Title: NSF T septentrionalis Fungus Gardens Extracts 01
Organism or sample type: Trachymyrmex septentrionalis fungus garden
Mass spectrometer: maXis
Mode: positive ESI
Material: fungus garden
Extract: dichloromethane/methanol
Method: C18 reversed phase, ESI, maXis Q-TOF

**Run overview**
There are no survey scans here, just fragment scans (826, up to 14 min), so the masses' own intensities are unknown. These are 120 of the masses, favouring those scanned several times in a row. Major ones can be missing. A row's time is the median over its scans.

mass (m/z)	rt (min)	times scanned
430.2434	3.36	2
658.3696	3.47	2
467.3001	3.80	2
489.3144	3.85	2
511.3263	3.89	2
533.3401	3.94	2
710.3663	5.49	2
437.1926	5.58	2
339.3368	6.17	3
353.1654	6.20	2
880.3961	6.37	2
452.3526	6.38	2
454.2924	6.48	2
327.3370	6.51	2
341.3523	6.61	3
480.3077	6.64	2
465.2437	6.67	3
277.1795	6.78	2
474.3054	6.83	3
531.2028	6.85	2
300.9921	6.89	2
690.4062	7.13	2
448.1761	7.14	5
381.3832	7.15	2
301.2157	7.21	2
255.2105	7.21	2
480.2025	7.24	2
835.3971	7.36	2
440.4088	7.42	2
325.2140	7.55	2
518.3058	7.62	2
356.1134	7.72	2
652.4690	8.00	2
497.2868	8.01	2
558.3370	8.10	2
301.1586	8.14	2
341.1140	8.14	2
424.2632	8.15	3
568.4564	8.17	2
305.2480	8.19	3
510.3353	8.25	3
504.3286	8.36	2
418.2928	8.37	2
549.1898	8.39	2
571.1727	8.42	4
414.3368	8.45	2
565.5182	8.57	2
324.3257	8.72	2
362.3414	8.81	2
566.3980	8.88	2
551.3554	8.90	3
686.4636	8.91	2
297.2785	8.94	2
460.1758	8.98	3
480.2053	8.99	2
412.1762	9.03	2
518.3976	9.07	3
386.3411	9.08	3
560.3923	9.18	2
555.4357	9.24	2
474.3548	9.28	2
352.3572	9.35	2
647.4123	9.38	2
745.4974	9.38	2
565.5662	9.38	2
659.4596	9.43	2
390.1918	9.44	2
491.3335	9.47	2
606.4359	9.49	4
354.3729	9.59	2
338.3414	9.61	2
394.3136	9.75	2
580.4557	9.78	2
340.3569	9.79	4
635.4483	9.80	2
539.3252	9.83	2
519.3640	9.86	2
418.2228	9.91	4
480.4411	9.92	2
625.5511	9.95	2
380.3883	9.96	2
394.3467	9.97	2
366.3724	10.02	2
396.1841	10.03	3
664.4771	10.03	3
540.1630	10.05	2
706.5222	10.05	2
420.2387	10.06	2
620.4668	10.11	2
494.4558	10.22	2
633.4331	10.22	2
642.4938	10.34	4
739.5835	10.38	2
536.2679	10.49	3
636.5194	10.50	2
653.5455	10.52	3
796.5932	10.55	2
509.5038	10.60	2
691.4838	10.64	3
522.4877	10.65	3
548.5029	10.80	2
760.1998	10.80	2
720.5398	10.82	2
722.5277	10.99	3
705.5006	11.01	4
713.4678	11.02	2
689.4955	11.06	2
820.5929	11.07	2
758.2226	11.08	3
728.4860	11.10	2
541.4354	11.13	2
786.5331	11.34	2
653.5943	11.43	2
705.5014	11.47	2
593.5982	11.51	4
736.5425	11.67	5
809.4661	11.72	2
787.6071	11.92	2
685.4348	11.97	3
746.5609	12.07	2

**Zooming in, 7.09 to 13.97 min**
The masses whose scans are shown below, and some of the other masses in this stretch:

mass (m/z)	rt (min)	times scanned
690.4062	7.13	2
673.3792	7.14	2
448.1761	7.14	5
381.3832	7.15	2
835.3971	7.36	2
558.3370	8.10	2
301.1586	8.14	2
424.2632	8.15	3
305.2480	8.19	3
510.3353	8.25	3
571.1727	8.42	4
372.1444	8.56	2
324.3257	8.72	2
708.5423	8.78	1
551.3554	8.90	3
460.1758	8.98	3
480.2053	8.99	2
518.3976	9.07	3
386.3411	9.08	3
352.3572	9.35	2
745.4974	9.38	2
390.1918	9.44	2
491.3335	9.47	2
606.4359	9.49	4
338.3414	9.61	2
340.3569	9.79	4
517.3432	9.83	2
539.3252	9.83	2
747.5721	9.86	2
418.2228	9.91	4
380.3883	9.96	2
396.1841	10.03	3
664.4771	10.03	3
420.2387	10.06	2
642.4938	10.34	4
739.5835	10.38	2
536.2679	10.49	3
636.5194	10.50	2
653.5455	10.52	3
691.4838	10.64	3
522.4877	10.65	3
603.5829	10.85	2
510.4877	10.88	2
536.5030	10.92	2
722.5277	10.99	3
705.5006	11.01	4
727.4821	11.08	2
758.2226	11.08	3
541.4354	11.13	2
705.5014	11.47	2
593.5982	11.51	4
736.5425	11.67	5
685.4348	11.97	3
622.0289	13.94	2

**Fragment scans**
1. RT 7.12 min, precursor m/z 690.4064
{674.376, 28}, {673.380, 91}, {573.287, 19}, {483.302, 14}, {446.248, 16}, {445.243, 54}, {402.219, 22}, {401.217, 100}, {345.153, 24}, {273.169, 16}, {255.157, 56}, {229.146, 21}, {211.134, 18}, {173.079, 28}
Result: The ion is C34H60NO13+.
Annotated peaks: 229.146 = C15H19NO+• | 273.169 = C14H25O5+ | 345.153 = C16H25O8+ | 401.217 = C20H33O8+ | 445.243 = C22H37O9+ | 673.380 = C34H57O13+ (loss of NH3) | 674.376 = C33H56NO13+ (loss of CH4)

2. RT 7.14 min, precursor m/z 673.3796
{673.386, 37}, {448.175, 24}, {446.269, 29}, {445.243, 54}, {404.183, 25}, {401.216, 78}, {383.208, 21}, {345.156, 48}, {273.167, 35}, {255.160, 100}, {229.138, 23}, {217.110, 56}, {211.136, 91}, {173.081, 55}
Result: The ion is C34H57O13+. Another ion of the same compound would help confirm this.

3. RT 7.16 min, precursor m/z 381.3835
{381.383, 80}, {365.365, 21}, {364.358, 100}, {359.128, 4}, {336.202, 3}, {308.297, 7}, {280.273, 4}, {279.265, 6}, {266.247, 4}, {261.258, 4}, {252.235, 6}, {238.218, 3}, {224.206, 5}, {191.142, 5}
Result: Ion C24H49N2O+, likely [M+H]+ of C24H48N2O; structure open. Class: Fatty Acyls.
Annotated peaks: 191.142 = C13H19O+ | 364.358 = C24H46NO+ (loss of NH3) | 381.383 = C24H49N2O+ (precursor)

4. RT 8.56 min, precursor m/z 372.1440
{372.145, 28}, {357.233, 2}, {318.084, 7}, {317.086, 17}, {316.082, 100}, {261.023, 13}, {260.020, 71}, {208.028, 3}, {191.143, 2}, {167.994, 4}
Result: Ion C21H26NOS2+, likely [M+H]+ of C21H25NOS2; structure open.
Chance of each structure for C21H25NOS2 [M+H]+: CC(C)(C)c1cc(Sc2nc3ccccc3s2)cc(C(C)(C)C)c1O (in silico): 19% | CC(C)(C)c1cc(Sc2nc3ccccc3s2)c(O)c(C(C)(C)C)c1 (in silico): 4% | something else: 77%
Annotated peaks: 260.020 = C13H10NOS2+ (loss of C8H16) | 316.082 = C17H18NOS2+ (loss of C4H8) | 372.145 = C21H26NOS2+ (precursor)

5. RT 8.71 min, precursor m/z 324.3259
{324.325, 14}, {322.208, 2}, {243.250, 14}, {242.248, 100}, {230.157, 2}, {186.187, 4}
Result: Ion C21H42NO+, likely [M+H]+ of C21H41NO; structure open.
Chance of each structure for C21H41NO [M+H]+: CCCCCCCCCCCCCCC(=O)NC1CCCCC1 (in silico): 10% | something else: 90%
Annotated peaks: 242.248 = C15H32NO+ (loss of C6H10) | 324.325 = C21H42NO+ (precursor)

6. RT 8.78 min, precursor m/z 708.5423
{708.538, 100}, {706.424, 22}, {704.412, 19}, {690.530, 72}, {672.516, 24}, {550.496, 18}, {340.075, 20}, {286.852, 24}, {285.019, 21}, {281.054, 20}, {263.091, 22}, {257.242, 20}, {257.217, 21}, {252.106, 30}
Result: Tentative composition C41H74NO8+. A better scan would help confirm this.

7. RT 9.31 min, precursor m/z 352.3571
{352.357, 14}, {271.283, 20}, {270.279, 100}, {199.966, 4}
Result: Ion C23H46NO+, likely [M+H]+ of C23H45NO; structure open.
Chance of each structure for C23H45NO [M+H]+: N-cyclohexylheptadecanamide, CCCCCCCCCCCCCCCCC(=O)NC1CCCCC1: 25% | CCCCCCCCCCCCCCCC(=O)N(C)C1CCCCC1 (in silico): 4% | something else: 71%
Annotated peaks: 270.279 = C17H36NO+ (loss of C6H10) | 352.357 = C23H46NO+ (precursor)

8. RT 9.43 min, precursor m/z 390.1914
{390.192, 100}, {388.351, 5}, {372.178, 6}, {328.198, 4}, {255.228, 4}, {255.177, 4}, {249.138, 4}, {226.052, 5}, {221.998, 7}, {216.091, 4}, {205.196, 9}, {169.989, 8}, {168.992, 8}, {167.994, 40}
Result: Tentative composition C22H32NOS2+.

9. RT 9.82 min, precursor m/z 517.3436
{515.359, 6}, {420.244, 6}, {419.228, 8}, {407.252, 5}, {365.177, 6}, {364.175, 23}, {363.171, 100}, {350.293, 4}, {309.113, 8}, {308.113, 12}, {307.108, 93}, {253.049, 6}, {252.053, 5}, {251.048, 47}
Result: Ion C31H50O4P+, likely [M+H]+ of C31H49O4P; structure open. Class: Organic phosphoric acids and derivatives.
Chance of each structure for C31H49O4P [M+H]+: CC(C)OP(=O)(Oc1ccc(C(C)(C)C)cc1C(C)(C)C)Oc1ccc(C(C)(C)C)cc1C(C)(C)C (in silico): 14% | CCCOP(=O)(Oc1ccc(C(C)(C)C)cc1C(C)(C)C)Oc1ccc(C(C)(C)C)cc1C(C)(C)C (in silico): 6% | something else: 80%
Annotated peaks: 251.048 = C12H12O4P+ | 307.108 = C16H20O4P+ | 363.171 = C20H28O4P+ (loss of C11H22)

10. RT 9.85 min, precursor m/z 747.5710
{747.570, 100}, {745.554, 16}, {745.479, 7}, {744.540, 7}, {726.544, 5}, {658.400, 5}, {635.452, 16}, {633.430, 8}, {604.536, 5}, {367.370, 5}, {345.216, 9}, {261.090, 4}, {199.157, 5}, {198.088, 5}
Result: Candidate ion formulas, none certain: C40H79N2O10+, score 0.08.

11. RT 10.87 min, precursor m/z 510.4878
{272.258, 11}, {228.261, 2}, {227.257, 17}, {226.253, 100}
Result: [M+H]+ of C32H63NO3; probably 2-(hexadecanoylamino)hexadecanoic acid, CCCCCCCCCCCCCCCC(=O)NC(CCCCCCCCCCCCCC)C(=O)O or a near isomer. Class: Carboxylic acids and derivatives.
Annotated peaks: 226.253 = C15H32N+ | 272.258 = C16H34NO2+

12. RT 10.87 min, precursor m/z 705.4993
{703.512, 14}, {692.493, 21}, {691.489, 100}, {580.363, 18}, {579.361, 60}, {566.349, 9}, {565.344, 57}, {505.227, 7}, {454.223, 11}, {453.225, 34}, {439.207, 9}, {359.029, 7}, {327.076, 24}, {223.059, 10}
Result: Tentative composition C45H70O4P+. A better scan would help confirm this.

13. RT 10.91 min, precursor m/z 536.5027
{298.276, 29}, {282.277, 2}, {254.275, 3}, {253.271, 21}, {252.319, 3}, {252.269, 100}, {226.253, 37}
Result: Candidate ion formulas, none certain: C34H66NO3+, score 0.40.

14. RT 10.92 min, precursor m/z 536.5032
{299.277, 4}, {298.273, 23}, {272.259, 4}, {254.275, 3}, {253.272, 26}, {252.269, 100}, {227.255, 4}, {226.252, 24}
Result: The ion is C34H66NO3+.
Chance of each structure for C34H65NO3 [M+H]+: 2-(hexadecanoylamino)octadec-4-enoic acid, CCCCCCCCCCCCCC=CCC(NC(=O)CCCCCCCCCCCCCCC)C(=O)O: 28% | N-[(1E,3E)-1,2-dihydroxyoctadeca-1,3-dienyl]hexadecanamide, CCCCCCCCCCCCCCC=CC(O)=C(O)NC(=O)CCCCCCCCCCCCCCC: 4% | CCCCCCCCC=CCCCCCCCC(=O)NC(CCCCCCCCCCCCCC)C(=O)O (in silico): 3% | something else: 65%
Annotated peaks: 226.252 = C15H32N+ | 252.269 = C17H34N+ | 272.259 = C16H34NO2+ | 298.273 = C18H36NO2+

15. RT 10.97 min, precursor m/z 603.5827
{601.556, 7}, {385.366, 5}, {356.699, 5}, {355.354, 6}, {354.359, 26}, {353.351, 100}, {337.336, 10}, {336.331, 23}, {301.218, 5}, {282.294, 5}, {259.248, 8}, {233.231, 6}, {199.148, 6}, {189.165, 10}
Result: Candidate ion formulas, none certain: C39H75N2O2+, score 0.15.

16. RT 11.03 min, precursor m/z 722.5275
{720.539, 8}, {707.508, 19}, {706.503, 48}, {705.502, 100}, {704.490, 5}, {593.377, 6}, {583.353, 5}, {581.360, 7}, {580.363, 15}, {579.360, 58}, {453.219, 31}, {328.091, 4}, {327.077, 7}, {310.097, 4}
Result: Tentative composition C45H73NO4P+. Another ion of the same compound would help confirm this.
Annotated peaks: 327.077 = C18H16O4P+ | 453.219 = C27H34O4P+ | 579.360 = C36H52O4P+ (loss of C9H21N) | 593.377 = C37H54O4P+ (loss of C8H19N) | 705.502 = C45H70O4P+ (loss of NH3)

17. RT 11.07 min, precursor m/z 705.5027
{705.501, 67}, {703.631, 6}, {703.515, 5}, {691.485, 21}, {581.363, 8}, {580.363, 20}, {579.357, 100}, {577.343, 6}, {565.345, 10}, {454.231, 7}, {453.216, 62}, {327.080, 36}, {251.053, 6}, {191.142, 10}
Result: Tentative composition C45H70O4P+. A better scan would help confirm this.
Chance of each structure for C45H69O4P [M+H]+: tris(2-nonylphenyl) phosphate, CCCCCCCCCc1ccccc1OP(=O)(Oc1ccccc1CCCCCCCCC)Oc1ccccc1CCCCCCCCC: 13% | tris(4-nonylphenyl) phosphate, CCCCCCCCCc1ccc(OP(=O)(Oc2ccc(CCCCCCCCC)cc2)Oc2ccc(CCCCCCCCC)cc2)cc1: 3% | something else: 84%
Annotated peaks: 565.345 = C35H50O4P+ (loss of C10H20) | 577.343 = C36H50O4P+ (loss of C9H20) | 579.357 = C36H52O4P+ (loss of C9H18) | 691.485 = C44H68O4P+ (loss of CH2) | 705.501 = C45H70O4P+ (precursor)

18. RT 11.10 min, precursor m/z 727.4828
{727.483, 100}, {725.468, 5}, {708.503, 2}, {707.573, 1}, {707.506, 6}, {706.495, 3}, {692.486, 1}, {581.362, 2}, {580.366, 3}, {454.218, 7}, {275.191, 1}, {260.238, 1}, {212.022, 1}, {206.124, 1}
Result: Tentative composition C45H69NaO4P+. Another ion of the same compound would help confirm this.

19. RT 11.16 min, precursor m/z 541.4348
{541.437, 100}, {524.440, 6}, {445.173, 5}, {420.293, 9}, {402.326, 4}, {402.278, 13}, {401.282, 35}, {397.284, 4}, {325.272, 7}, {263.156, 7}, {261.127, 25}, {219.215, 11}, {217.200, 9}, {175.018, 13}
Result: Tentative composition C30H63NaO4P+. A better scan would help confirm this.

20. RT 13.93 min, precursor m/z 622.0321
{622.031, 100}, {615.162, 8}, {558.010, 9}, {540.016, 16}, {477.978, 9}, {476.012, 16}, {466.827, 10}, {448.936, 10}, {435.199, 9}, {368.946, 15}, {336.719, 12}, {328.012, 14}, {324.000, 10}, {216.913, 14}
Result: Ion C22H18BrFN7O9+; neutral C22H17BrFN7O9, RDBE 17; structure open.
Annotated peaks: 558.010 = C21H15BrN6O8+• | 622.031 = C22H18BrFN7O9+ (precursor)

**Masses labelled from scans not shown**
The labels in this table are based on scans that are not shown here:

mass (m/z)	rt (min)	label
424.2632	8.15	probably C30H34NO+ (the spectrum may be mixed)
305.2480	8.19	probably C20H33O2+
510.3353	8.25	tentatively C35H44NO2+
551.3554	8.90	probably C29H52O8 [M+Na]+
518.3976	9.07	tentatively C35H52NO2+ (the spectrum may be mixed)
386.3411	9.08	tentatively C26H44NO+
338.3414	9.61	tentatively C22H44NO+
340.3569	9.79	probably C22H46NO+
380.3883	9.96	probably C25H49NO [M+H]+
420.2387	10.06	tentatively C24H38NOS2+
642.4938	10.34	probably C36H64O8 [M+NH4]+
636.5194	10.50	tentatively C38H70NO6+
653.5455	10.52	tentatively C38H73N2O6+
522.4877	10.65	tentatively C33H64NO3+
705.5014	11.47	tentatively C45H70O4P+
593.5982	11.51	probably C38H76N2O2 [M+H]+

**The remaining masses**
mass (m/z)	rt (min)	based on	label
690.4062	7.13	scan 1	C34H60NO13+
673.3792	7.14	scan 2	probably C34H57O13+
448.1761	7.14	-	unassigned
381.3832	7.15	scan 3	probably C24H48N2O [M+H]+
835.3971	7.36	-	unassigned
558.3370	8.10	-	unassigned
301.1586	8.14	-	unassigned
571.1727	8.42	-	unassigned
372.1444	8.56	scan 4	probably C21H25NOS2 [M+H]+
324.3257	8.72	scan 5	probably C21H41NO [M+H]+
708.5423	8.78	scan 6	tentatively C41H74NO8+
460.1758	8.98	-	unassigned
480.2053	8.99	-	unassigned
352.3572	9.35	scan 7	probably C23H45NO [M+H]+
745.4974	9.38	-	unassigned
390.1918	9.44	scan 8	tentatively C22H32NOS2+
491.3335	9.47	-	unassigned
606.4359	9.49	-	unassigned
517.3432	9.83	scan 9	probably C31H49O4P [M+H]+
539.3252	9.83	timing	probably [M+Na]+ of the molecule that gives 517.3432 (C31H49O4P)
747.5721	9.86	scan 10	unassigned
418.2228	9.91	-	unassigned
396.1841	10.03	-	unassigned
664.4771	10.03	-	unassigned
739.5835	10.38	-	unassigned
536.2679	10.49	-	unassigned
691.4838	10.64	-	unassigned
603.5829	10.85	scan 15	unassigned
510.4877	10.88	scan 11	likely 2-(hexadecanoylamino)hexadecanoic acid or an isomer, C32H63NO3 [M+H]+
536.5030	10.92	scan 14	C34H66NO3+
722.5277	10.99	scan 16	tentatively C45H73NO4P+
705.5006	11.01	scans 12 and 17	tentatively C45H70O4P+
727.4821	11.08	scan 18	tentatively C45H69NaO4P+
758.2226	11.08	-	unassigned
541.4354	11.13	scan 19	tentatively C30H63NaO4P+
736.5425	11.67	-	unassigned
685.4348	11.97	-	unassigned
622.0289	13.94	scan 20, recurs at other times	C22H18BrFN7O9+ (perhaps background, or a peak's tail)

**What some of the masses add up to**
- At 9.83 min, 2 masses probably come from one molecule, C31H49O4P: 517.3432 [M+H]+ and 539.3252 [M+Na]+.